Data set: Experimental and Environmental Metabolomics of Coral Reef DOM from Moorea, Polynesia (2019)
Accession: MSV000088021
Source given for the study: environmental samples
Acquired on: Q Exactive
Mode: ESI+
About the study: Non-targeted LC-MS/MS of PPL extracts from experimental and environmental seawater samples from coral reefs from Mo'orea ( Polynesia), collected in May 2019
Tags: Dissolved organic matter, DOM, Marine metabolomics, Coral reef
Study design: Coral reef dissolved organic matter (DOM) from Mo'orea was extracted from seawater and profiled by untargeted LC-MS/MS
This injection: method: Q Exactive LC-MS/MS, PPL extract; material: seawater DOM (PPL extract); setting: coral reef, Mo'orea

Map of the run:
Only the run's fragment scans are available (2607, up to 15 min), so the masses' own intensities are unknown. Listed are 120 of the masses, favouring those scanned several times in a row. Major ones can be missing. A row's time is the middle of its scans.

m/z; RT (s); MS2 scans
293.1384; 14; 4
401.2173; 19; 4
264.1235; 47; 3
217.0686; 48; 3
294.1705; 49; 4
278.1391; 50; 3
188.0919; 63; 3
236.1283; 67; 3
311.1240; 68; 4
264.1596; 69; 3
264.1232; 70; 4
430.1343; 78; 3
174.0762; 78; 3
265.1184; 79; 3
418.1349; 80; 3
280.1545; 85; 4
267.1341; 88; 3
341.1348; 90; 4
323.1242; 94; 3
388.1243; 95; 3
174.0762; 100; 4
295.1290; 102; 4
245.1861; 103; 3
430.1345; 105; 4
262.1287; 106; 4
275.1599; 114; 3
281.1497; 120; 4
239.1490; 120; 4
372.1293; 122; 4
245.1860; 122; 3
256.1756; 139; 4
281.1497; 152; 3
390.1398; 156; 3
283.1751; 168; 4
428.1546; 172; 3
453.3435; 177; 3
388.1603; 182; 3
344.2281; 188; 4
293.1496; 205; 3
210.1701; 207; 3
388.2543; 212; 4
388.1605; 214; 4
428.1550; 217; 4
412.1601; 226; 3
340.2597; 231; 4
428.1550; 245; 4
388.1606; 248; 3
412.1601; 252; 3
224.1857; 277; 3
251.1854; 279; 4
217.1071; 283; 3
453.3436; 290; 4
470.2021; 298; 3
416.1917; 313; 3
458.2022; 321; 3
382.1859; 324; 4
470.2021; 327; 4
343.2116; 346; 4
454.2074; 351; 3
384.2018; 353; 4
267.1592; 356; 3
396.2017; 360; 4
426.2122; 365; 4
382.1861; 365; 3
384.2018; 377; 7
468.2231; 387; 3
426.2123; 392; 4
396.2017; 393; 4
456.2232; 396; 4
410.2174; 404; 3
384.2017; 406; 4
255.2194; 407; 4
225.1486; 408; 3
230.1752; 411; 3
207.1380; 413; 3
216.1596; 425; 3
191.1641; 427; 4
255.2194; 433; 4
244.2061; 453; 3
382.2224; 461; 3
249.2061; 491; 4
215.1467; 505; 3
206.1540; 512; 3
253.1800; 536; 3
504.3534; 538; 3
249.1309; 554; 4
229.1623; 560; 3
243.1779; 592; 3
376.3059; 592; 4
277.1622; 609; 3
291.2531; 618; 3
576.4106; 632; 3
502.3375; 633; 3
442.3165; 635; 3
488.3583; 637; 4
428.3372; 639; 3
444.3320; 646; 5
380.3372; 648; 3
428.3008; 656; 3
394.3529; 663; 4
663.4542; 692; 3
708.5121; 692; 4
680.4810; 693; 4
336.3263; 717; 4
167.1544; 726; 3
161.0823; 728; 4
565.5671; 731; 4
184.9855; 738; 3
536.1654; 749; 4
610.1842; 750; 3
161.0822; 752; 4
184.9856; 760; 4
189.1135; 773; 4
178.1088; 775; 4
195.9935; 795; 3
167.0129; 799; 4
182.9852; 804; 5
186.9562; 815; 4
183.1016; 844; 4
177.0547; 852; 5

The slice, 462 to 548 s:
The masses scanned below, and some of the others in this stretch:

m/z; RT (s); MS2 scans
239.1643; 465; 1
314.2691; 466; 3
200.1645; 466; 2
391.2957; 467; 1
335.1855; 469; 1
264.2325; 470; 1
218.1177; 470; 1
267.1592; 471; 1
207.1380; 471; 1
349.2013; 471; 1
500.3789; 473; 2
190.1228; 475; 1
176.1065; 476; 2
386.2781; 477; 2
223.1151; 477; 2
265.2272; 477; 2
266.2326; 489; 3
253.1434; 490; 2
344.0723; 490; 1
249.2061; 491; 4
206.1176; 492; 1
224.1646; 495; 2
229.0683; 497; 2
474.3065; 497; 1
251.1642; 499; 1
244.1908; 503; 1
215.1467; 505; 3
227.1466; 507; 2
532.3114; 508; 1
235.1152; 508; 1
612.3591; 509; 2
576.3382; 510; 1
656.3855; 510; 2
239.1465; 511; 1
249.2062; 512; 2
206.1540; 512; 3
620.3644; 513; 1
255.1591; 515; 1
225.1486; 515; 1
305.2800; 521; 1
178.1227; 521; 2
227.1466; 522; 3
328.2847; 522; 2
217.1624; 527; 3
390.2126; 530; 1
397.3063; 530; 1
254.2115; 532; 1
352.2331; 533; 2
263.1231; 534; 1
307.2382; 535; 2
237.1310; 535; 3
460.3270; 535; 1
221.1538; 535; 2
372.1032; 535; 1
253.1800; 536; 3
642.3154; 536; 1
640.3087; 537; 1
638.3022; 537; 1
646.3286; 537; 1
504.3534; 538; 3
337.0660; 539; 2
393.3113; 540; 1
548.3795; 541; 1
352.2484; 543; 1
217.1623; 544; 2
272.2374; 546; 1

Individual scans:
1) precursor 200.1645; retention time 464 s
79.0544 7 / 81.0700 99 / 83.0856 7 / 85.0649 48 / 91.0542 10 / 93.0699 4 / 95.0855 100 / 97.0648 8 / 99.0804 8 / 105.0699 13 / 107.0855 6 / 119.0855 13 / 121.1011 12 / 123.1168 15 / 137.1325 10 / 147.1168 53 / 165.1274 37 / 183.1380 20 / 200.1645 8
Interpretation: The ion is C11H22NO2+.
Annotated peaks:
- 79.0544 = C6H7+
- 81.0700 = C6H9+ loss of C5H13NO2
- 83.0856 = C6H11+ loss of C5H11NO2
- 85.0649 = C5H9O+ loss of C6H13NO
- 91.0542 = C7H7+
- 93.0699 = C7H9+
- 95.0855 = C7H11+ loss of C4H11NO2
- 97.0648 = C6H9O+ loss of C5H13NO
- 99.0804 = C6H11O+ loss of C5H11NO
- 105.0699 = C8H9+
- 107.0855 = C8H11+
- 119.0855 = C9H11+
- 121.1011 = C9H13+
- 123.1168 = C9H15+ loss of C2H7NO2
- 137.1325 = C10H17+ loss of CH5NO2
- 147.1168 = C11H15+ loss of 2 H2O + NH3
- 165.1274 = C11H17O+ loss of H2O + NH3
- 183.1380 = C11H19O2+ loss of NH3
- 200.1645 = precursor

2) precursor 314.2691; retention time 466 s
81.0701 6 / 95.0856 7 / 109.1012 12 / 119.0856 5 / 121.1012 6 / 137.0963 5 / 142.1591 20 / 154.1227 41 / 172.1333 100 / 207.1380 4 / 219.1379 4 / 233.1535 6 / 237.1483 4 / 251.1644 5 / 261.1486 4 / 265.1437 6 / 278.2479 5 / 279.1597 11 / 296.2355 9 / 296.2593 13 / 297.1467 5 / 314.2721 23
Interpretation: Ion C18H36NO3+, likely [M+H]+ of C18H35NO3; structure open.
Annotated peaks:
- 81.0701 = C6H9+
- 95.0856 = C7H11+
- 109.1012 = C8H13+
- 119.0856 = C9H11+
- 121.1012 = C9H13+
- 137.0963 = C9H13O+
- 142.1591 = C9H20N+ loss of C9H16O3
- 154.1227 = C9H16NO+ loss of C9H20O2
- 172.1333 = C9H18NO2+ loss of C9H18O
- 278.2479 = C18H32NO+ loss of 2 H2O
- 296.2593 = C18H34NO2+ loss of H2O
- 314.2721 = precursor

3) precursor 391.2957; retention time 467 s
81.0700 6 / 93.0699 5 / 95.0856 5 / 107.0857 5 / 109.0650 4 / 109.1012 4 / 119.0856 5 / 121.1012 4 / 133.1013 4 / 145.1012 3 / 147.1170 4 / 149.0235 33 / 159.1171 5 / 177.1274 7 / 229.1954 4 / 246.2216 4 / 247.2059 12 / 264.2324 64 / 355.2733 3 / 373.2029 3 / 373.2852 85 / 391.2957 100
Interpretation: The ion is C23H39N2O3+.
Annotated peaks:
- 81.0700 = C6H9+
- 93.0699 = C7H9+
- 95.0856 = C7H11+
- 107.0857 = C8H11+
- 109.0650 = C7H9O+
- 109.1012 = C8H13+
- 119.0856 = C9H11+
- 121.1012 = C9H13+
- 133.1013 = C10H13+
- 145.1012 = C11H13+
- 147.1170 = C11H15+
- 149.0235 = C8H5O3+
- 159.1171 = C12H15+
- 177.1274 = C12H17O+
- 229.1954 = C17H25+ loss of C6H14N2O3
- 246.2216 = C17H28N+ loss of C6H11NO3
- 247.2059 = C17H27O+ loss of C6H12N2O2
- 264.2324 = C17H30NO+ loss of C6H9NO2
- 373.2852 = C23H37N2O2+ loss of H2O
- 391.2957 = precursor

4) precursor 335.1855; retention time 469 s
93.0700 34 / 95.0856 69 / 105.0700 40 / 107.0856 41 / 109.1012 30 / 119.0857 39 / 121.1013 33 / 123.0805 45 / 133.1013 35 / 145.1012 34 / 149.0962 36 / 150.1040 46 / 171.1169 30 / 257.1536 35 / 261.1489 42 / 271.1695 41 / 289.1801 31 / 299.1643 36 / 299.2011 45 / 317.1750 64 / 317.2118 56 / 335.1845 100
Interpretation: The ion is C19H27O5+.
Annotated peaks:
- 93.0700 = C7H9+
- 95.0856 = C7H11+
- 105.0700 = C8H9+
- 107.0856 = C8H11+
- 109.1012 = C8H13+
- 119.0857 = C9H11+
- 121.1013 = C9H13+
- 123.0805 = C8H11O+
- 133.1013 = C10H13+
- 145.1012 = C11H13+ loss of C8H14O5
- 149.0962 = C10H13O+ loss of C9H14O4
- 150.1040 = C10H14O+•
- 171.1169 = C13H15+ loss of C6H12O5
- 257.1536 = C17H21O2+ loss of C2H6O3
- 261.1489 = C16H21O3+ loss of C3H6O2
- 271.1695 = C18H23O2+ loss of CH2O2 + H2O
- 289.1801 = C18H25O3+ loss of CH2O2
- 299.1643 = C19H23O3+ loss of 2 H2O
- 317.1750 = C19H25O4+ loss of H2O
- 335.1845 = precursor

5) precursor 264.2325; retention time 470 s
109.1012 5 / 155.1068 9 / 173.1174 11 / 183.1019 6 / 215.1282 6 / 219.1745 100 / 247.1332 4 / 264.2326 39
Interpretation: The ion is C17H30NO+.
Annotated peaks:
- 109.1012 = C8H13+ loss of C9H17NO
- 219.1745 = C15H23O+ loss of C2H7N
- 264.2326 = precursor

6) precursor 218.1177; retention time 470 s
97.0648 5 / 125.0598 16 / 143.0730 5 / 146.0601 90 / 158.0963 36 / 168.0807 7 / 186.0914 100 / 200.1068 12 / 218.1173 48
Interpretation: Ion C13H16NO2+, likely [M+H]+ of C13H15NO2; structure open.
Annotated peaks:
- 97.0648 = C6H9O+ loss of C7H7NO
- 125.0598 = C7H9O2+ loss of C6H7N
- 146.0601 = C9H8NO+ loss of C4H8O
- 158.0963 = C11H12N+ loss of C2H4O2
- 168.0807 = C12H10N+
- 186.0914 = C12H12NO+ loss of CH4O
- 200.1068 = C13H14NO+ loss of H2O
- 218.1173 = precursor

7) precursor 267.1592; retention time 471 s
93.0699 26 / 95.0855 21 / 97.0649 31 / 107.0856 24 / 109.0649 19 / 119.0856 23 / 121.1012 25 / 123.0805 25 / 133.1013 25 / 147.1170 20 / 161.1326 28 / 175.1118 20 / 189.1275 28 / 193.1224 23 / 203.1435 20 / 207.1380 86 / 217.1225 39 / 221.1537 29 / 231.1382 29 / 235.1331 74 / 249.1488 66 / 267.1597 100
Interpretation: The ion is C15H23O4+.
Annotated peaks:
- 93.0699 = C7H9+ loss of C8H14O4
- 95.0855 = C7H11+ loss of C8H12O4
- 97.0649 = C6H9O+ loss of C9H14O3
- 107.0856 = C8H11+ loss of C7H12O4
- 109.0649 = C7H9O+ loss of C8H14O3
- 119.0856 = C9H11+ loss of C6H12O4
- 121.1012 = C9H13+ loss of C6H10O4
- 123.0805 = C8H11O+ loss of C7H12O3
- 133.1013 = C10H13+ loss of C5H10O4
- 147.1170 = C11H15+ loss of C4H8O4
- 161.1326 = C12H17+ loss of C3H6O4
- 175.1118 = C12H15O+ loss of C3H8O3
- 189.1275 = C13H17O+ loss of C2H6O3
- 193.1224 = C12H17O2+ loss of C3H6O2
- 203.1435 = C14H19O+ loss of CH2O2 + H2O
- 207.1380 = C13H19O2+ loss of C2H4O2
- 217.1225 = C14H17O2+
- 221.1537 = C14H21O2+ loss of CH2O2
- 231.1382 = C15H19O2+ loss of 2 H2O
- 235.1331 = C14H19O3+ loss of CH4O
- 249.1488 = C15H21O3+ loss of H2O
- 267.1597 = precursor

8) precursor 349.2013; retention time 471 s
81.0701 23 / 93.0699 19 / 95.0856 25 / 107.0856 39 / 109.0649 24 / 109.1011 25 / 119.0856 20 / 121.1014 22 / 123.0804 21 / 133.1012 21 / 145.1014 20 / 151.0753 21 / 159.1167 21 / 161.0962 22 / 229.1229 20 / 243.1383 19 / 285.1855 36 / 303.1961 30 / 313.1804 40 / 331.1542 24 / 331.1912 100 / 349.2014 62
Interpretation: Ion C20H29O5+, likely [M+H]+ of C20H28O5; structure open.
Annotated peaks:
- 81.0701 = C6H9+
- 93.0699 = C7H9+
- 95.0856 = C7H11+
- 107.0856 = C8H11+
- 109.0649 = C7H9O+
- 109.1011 = C8H13+
- 119.0856 = C9H11+
- 121.1014 = C9H13+
- 123.0804 = C8H11O+
- 133.1012 = C10H13+
- 145.1014 = C11H13+
- 151.0753 = C9H11O2+ loss of C11H18O3
- 159.1167 = C12H15+ loss of C8H14O5
- 161.0962 = C11H13O+ loss of C9H16O4
- 229.1229 = C15H17O2+ loss of C5H12O3
- 243.1383 = C16H19O2+ loss of C4H10O3
- 285.1855 = C19H25O2+ loss of CH2O2 + H2O
- 303.1961 = C19H27O3+ loss of CH2O2
- 313.1804 = C20H25O3+ loss of 2 H2O
- 331.1912 = C20H27O4+ loss of H2O
- 349.2014 = precursor

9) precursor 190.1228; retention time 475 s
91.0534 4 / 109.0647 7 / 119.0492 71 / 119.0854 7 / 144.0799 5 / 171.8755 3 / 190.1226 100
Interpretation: The ion is C12H16NO+.
Annotated peaks:
- 91.0534 = C7H7+ loss of C5H9NO
- 109.0647 = C7H9O+ loss of C5H7N
- 119.0492 = C8H7O+ loss of C4H9N
- 119.0854 = C9H11+ loss of C3H5NO
- 144.0799 = C10H10N+ loss of C2H6O
- 190.1226 = precursor

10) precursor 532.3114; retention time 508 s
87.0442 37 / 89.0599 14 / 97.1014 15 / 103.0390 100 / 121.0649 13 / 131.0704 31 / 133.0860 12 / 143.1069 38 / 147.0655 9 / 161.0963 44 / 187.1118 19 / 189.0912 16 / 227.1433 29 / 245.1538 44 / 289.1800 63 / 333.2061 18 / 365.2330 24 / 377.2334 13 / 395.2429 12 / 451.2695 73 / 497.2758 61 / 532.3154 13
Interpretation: Ion C26H46NO10+, likely [M+NH4]+ of C26H42O10; structure open.
Annotated peaks:
- 87.0442 = C4H7O2+
- 89.0599 = C4H9O2+
- 97.1014 = C7H13+
- 103.0390 = C4H7O3+
- 121.0649 = C8H9O+
- 131.0704 = C6H11O3+
- 133.0860 = C6H13O3+
- 143.1069 = C8H15O2+
- 147.0655 = C6H11O4+
- 161.0963 = C11H13O+
- 187.1118 = C13H15O+
- 189.0912 = C12H13O2+
- 227.1433 = C16H19O+
- 245.1538 = C16H21O2+
- 289.1800 = C18H25O3+
- 365.2330 = C21H33O5+ loss of C5H13NO5
- 395.2429 = C22H35O6+ loss of C4H11NO4
- 451.2695 = C25H39O7+
- 497.2758 = C26H41O9+ loss of H2O + NH3
- 532.3154 = precursor

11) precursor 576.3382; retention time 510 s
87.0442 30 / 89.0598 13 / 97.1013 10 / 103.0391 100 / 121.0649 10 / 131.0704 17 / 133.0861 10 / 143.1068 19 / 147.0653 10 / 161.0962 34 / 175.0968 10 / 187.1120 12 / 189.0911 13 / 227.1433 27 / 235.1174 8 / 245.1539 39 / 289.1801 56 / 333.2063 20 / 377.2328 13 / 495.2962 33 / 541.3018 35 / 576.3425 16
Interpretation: Ion C28H50NO11+, likely [M+NH4]+ of C28H46O11; structure open.
Annotated peaks:
- 87.0442 = C4H7O2+
- 89.0598 = C4H9O2+
- 97.1013 = C7H13+
- 103.0391 = C4H7O3+
- 121.0649 = C8H9O+
- 131.0704 = C6H11O3+
- 133.0861 = C6H13O3+
- 143.1068 = C8H15O2+
- 147.0653 = C6H11O4+
- 161.0962 = C11H13O+
- 175.0968 = C8H15O4+
- 187.1120 = C13H15O+
- 189.0911 = C12H13O2+
- 227.1433 = C16H19O+
- 235.1174 = C10H19O6+
- 245.1539 = C16H21O2+
- 289.1801 = C18H25O3+
- 495.2962 = C27H43O8+
- 541.3018 = C28H45O10+ loss of H2O + NH3
- 576.3425 = precursor

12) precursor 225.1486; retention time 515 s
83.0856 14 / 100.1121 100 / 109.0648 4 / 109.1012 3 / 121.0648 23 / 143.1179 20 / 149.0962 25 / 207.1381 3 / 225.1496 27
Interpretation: The ion is C13H21O3+. This scan alone may not settle the call.

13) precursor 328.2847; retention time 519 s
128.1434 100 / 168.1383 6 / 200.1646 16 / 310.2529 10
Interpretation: Ion C19H38NO3+, likely [M+H]+ of C19H37NO3; structure open.
Annotated peaks:
- 128.1434 = C8H18N+
- 168.1383 = C10H18NO+ loss of C9H20O2
- 200.1646 = C11H22NO2+ loss of C8H16O

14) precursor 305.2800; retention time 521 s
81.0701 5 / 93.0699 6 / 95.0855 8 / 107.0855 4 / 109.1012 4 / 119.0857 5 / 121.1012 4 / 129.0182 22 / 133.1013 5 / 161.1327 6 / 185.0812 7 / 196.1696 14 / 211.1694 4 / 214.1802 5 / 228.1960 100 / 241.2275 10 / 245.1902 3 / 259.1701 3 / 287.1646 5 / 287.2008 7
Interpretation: Best ion formula, uncertain: C16H37N2O3+. Another ion of the same compound would help confirm this.
Annotated peaks:
- 81.0701 = C6H9+
- 93.0699 = C7H9+
- 95.0855 = C7H11+
- 119.0857 = C9H11+
- 133.1013 = C10H13+
- 161.1327 = C12H17+
- 228.1960 = C13H26NO2+
- 241.2275 = C14H29N2O+

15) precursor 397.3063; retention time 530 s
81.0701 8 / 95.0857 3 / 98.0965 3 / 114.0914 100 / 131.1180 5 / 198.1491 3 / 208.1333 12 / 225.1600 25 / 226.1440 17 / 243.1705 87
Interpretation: Ion C22H41N2O4+, likely [M+H]+ of C22H40N2O4; structure open. Likely class: Fatty Acyls.
Annotated peaks:
- 81.0701 = C6H9+
- 114.0914 = C6H12NO+
- 131.1180 = C6H15N2O+
- 208.1333 = C12H18NO2+ loss of C10H23NO2
- 225.1600 = C12H21N2O2+ loss of C10H20O2
- 226.1440 = C12H20NO3+ loss of C10H21NO
- 243.1705 = C12H23N2O3+ loss of C10H18O

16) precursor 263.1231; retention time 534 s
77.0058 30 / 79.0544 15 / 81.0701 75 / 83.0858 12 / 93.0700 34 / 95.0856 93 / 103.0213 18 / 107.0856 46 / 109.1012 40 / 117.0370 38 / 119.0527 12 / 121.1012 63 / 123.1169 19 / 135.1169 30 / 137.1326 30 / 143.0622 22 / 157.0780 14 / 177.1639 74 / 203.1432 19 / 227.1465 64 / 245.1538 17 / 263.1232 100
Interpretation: Best ion formula, uncertain: C13H24ClOS+.
Annotated peaks:
- 77.0058 = C2H5OS+ loss of C11H19Cl
- 79.0544 = C6H7+
- 81.0701 = C6H9+ loss of C7H15ClOS
- 83.0858 = C6H11+ loss of C7H13ClOS
- 93.0700 = C7H9+
- 95.0856 = C7H11+ loss of C6H13ClOS
- 103.0213 = C4H7OS+ loss of C9H17Cl
- 107.0856 = C8H11+
- 109.1012 = C8H13+ loss of C5H11ClOS
- 117.0370 = C5H9OS+ loss of C8H15Cl
- 119.0527 = C5H11OS+ loss of C8H13Cl
- 121.1012 = C9H13+
- 123.1169 = C9H15+ loss of C4H9ClOS
- 135.1169 = C10H15+
- 137.1326 = C10H17+ loss of C3H7ClOS
- 143.0622 = C8H12Cl+ loss of C5H12OS
- 157.0780 = C9H14Cl+ loss of C4H10OS
- 177.1639 = C13H21+
- 227.1465 = C13H23OS+ loss of HCl
- 263.1232 = precursor

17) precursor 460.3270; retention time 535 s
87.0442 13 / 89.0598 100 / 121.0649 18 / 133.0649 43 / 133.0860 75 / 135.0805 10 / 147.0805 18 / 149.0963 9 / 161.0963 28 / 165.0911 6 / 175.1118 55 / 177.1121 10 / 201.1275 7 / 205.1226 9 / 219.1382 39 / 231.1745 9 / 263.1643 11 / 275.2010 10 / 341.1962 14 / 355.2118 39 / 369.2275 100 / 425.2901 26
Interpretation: Ion C24H46NO7+, likely [M+NH4]+ of C24H42O7; structure open.
Annotated peaks:
- 87.0442 = C4H7O2+
- 121.0649 = C8H9O+
- 133.0649 = C9H9O+
- 135.0805 = C9H11O+
- 147.0805 = C10H11O+
- 149.0963 = C10H13O+
- 161.0963 = C11H13O+
- 165.0911 = C10H13O2+
- 175.1118 = C12H15O+
- 201.1275 = C14H17O+
- 205.1226 = C13H17O2+
- 219.1382 = C14H19O2+
- 231.1745 = C16H23O+
- 425.2901 = C24H41O6+ loss of H2O + NH3

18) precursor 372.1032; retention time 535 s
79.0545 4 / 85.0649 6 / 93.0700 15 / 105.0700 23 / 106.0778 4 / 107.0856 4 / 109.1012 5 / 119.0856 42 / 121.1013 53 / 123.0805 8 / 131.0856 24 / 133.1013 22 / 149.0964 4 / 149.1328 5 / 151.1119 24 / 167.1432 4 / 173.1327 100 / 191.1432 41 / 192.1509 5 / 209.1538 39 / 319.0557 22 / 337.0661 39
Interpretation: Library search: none. Formula candidates: C17H23ClNO4S+ 0.12. Precursor loses H2O + NH3 to 337.0661. By mass alone: 151.1119 C10H15O+, 133.1013 C10H13+, 131.0856 C10H11+, 123.0805 C8H11O+, 121.1013 C9H13+, 119.0856 C9H11+, 105.0700 C8H9+, 93.0700 C7H9+, 85.0649 C5H9O+.

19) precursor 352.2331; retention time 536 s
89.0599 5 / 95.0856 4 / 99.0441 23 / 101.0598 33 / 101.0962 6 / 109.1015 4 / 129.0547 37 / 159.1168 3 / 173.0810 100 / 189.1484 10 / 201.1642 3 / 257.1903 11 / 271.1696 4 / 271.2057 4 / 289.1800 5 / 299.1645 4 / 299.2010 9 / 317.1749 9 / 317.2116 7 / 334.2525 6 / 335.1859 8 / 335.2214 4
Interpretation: [M+NH4]+ of C16H30O7; a weak lead is 6-[2-[2-(2-butoxyethoxy)ethoxy]ethoxy]-6-oxohexanoic acid, CCCCOCCOCCOCCOC(=O)CCCCC(=O)O or something close to it.
Annotated peaks:
- 89.0599 = C4H9O2+
- 95.0856 = C7H11+
- 99.0441 = C5H7O2+
- 101.0598 = C5H9O2+
- 101.0962 = C6H13O+
- 129.0547 = C6H9O3+
- 173.0810 = C8H13O4+
- 189.1484 = C10H21O3+ loss of C6H13NO4
Ranked candidates for C16H30O7 [M+NH4]+:
- 6-[2-[2-(2-butoxyethoxy)ethoxy]ethoxy]-6-oxohexanoic acid, CCCCOCCOCCOCCOC(=O)CCCCC(=O)O, p=0.33
- something else, p=0.67

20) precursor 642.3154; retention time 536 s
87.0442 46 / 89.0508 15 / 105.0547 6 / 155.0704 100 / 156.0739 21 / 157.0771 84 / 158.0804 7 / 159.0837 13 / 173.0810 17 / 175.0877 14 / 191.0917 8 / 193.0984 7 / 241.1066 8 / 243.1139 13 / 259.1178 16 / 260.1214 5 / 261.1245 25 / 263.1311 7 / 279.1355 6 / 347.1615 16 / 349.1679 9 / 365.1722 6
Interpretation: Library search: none. No formula scored well. By mass alone: 173.0810 C8H13O4+, 155.0704 C8H11O3+, 105.0547 C4H9O3+, 87.0442 C4H7O2+.

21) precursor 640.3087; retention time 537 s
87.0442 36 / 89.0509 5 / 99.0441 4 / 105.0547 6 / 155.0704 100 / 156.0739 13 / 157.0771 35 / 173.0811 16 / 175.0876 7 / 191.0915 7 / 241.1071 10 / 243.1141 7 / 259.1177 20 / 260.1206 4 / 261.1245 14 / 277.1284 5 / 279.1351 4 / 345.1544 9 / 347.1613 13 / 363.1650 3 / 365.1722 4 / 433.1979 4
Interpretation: [M+NH4]+ of C28H44O15; best candidate, uncertain: CC(O)CC(=O)OC(C)CC(=O)OC(C)CC(=O)OC(C)CC(=O)OC(C)CC(=O)OC(C)CC(=O)OC(C)CC(=O)O. What was isolated is the M+2 isotope of that ion.

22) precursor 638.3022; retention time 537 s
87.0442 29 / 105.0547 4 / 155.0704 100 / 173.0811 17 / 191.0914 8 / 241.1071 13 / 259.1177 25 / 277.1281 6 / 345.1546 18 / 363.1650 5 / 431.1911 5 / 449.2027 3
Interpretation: Likely CC(O)CC(=O)OC(C)CC(=O)OC(C)CC(=O)OC(C)CC(=O)OC(C)CC(=O)OC(C)CC(=O)OC(C)CC(=O)O (C28H44O15, [M+NH4]+).
Annotated peaks:
- 87.0442 = C4H7O2+
- 105.0547 = C4H9O3+
- 155.0704 = C8H11O3+
- 173.0811 = C8H13O4+
- 191.0914 = C8H15O5+
- 241.1071 = C12H17O5+
- 259.1177 = C12H19O6+
- 277.1281 = C12H21O7+
- 345.1546 = C16H25O8+
- 363.1650 = C16H27O9+
- 431.1911 = C20H31O10+
Ranked candidates for C28H44O15 [M+NH4]+:
- CC(O)CC(=O)OC(C)CC(=O)OC(C)CC(=O)OC(C)CC(=O)OC(C)CC(=O)OC(C)CC(=O)OC(C)CC(=O)O, p=0.75
- something else, p=0.25

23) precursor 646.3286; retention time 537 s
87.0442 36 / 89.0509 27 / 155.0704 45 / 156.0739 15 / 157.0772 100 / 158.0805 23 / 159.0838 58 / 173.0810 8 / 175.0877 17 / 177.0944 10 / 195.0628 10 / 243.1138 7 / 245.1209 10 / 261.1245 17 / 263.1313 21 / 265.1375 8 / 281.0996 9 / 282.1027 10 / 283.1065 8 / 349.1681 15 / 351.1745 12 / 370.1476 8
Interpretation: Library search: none. No formula scored well. By mass alone: 173.0810 C8H13O4+, 155.0704 C8H11O3+, 87.0442 C4H7O2+.

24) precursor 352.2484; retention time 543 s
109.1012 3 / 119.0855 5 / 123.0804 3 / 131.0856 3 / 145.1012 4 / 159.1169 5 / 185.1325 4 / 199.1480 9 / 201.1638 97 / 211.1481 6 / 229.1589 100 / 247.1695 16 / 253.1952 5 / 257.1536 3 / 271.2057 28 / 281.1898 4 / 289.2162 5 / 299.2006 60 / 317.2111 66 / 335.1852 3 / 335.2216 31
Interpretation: Ion C20H34NO4+, likely [M+NH4]+ of C20H30O4; structure open.
Annotated peaks:
- 119.0855 = C9H11+
- 145.1012 = C11H13+
- 159.1169 = C12H15+ loss of C8H19NO4
- 201.1638 = C15H21+ loss of C5H13NO4
- 247.1695 = C16H23O2+ loss of C4H11NO2
- 253.1952 = C19H25+
- 271.2057 = C19H27O+
- 281.1898 = C20H25O+
- 289.2162 = C19H29O2+ loss of CH5NO2
- 299.2006 = C20H27O2+ loss of 2 H2O + NH3
- 317.2111 = C20H29O3+ loss of H2O + NH3
- 335.2216 = C20H31O4+ loss of NH3

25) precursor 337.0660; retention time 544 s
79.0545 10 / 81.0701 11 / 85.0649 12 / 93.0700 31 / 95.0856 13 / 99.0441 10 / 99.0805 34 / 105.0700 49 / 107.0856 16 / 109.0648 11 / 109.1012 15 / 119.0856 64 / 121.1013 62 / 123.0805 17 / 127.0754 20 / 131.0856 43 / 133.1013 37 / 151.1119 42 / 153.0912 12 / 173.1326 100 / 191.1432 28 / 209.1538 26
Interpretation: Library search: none. Formula candidates: C14H18BrN4O+ 0.10; C17H18ClO3S+ 0.08. By mass alone: 133.1013 C10H13+, 131.0856 C10H11+, 127.0754 C7H11O2+, 123.0805 C8H11O+, 121.1013 C9H13+, 119.0856 C9H11+, 109.1012 C8H13+, 109.0648 C7H9O+, 107.0856 C8H11+, 105.0700 C8H9+, 99.0805 C6H11O+, 99.0441 C5H7O2+, 95.0856 C7H11+, 93.0700 C7H9+, 85.0649 C5H9O+, 81.0701 C6H9+, 79.0545 C6H7+.

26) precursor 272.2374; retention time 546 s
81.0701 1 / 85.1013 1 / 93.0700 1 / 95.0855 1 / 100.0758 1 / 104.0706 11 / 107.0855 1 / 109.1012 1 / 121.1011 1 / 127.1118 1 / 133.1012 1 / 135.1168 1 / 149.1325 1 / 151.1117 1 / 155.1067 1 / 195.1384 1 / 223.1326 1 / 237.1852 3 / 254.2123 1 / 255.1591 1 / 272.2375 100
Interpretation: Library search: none. No formula scored well. By mass alone: 135.1168 C10H15+, 133.1012 C10H13+, 121.1011 C9H13+, 109.1012 C8H13+, 107.0855 C8H11+, 95.0855 C7H11+, 85.1013 C6H13+, 81.0701 C6H9+.

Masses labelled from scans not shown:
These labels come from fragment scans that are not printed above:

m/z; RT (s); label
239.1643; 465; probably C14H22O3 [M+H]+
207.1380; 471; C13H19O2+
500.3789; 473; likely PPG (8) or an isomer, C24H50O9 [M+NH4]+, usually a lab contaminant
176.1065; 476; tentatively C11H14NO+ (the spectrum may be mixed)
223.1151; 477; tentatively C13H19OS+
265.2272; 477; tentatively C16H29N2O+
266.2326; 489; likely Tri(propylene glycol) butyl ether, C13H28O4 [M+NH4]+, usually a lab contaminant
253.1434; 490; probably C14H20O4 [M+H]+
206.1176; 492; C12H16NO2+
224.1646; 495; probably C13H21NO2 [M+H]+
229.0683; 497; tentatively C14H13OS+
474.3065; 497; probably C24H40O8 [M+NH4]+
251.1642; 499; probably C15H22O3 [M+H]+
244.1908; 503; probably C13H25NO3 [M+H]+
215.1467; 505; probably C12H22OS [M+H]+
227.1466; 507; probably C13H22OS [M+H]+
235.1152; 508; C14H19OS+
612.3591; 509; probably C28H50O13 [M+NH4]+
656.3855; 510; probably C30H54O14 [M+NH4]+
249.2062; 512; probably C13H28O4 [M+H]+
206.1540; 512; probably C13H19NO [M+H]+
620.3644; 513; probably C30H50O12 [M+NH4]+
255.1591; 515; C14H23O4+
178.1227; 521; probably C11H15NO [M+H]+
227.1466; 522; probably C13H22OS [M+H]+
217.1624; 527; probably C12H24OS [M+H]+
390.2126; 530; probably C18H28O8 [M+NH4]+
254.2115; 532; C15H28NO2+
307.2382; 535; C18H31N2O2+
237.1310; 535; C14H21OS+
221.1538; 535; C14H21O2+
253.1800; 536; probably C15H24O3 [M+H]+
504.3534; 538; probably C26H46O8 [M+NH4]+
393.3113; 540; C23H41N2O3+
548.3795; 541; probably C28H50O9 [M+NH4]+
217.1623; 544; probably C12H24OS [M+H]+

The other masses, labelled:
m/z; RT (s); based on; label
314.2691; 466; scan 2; probably C18H35NO3 [M+H]+
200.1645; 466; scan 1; C11H22NO2+
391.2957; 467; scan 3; C23H39N2O3+
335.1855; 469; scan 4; C19H27O5+
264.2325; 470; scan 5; C17H30NO+
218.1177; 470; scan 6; probably C13H15NO2 [M+H]+
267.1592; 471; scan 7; C15H23O4+
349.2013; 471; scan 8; probably C20H28O5 [M+H]+
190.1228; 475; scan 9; C12H16NO+
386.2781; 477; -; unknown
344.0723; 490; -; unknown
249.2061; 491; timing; probably [M+H]+ of the molecule that gives 266.2326 (likely Tri(propylene glycol) butyl ether), usually a lab contaminant
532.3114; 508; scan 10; probably C26H42O10 [M+NH4]+
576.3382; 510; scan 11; probably C28H46O11 [M+NH4]+
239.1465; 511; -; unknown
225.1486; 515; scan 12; probably C13H21O3+
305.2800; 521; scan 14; tentatively C16H37N2O3+
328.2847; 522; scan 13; probably C19H37NO3 [M+H]+
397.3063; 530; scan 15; probably C22H40N2O4 [M+H]+
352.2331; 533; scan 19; tentatively 6-[2-[2-(2-butoxyethoxy)ethoxy]ethoxy]-6-oxohexanoic acid or an isomer, C16H30O7 [M+NH4]+, usually a lab contaminant
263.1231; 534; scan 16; tentatively C13H24ClOS+
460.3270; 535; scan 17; probably C24H42O7 [M+NH4]+
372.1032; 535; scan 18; unknown
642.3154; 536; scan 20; unknown
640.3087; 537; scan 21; perhaps an isotope peak of C28H48NO15+
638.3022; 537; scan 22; likely CC(O)CC(=O)OC(C)CC(=O)OC(C)CC(=O)OC(C)CC(=O)OC(C)CC(=O)OC(C)CC(=O)OC(C)CC(=O)O, C28H44O15 [M+NH4]+, usually a lab contaminant
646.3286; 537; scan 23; unknown
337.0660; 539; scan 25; unknown
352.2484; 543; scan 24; probably C20H30O4 [M+NH4]+
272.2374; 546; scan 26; unknown

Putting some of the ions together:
- At 489 s, 2 masses probably come from one molecule, likely Tri(propylene glycol) butyl ether (C13H28O4), usually a lab contaminant: 266.2326 [M+NH4]+ and 249.2061 [M+H]+.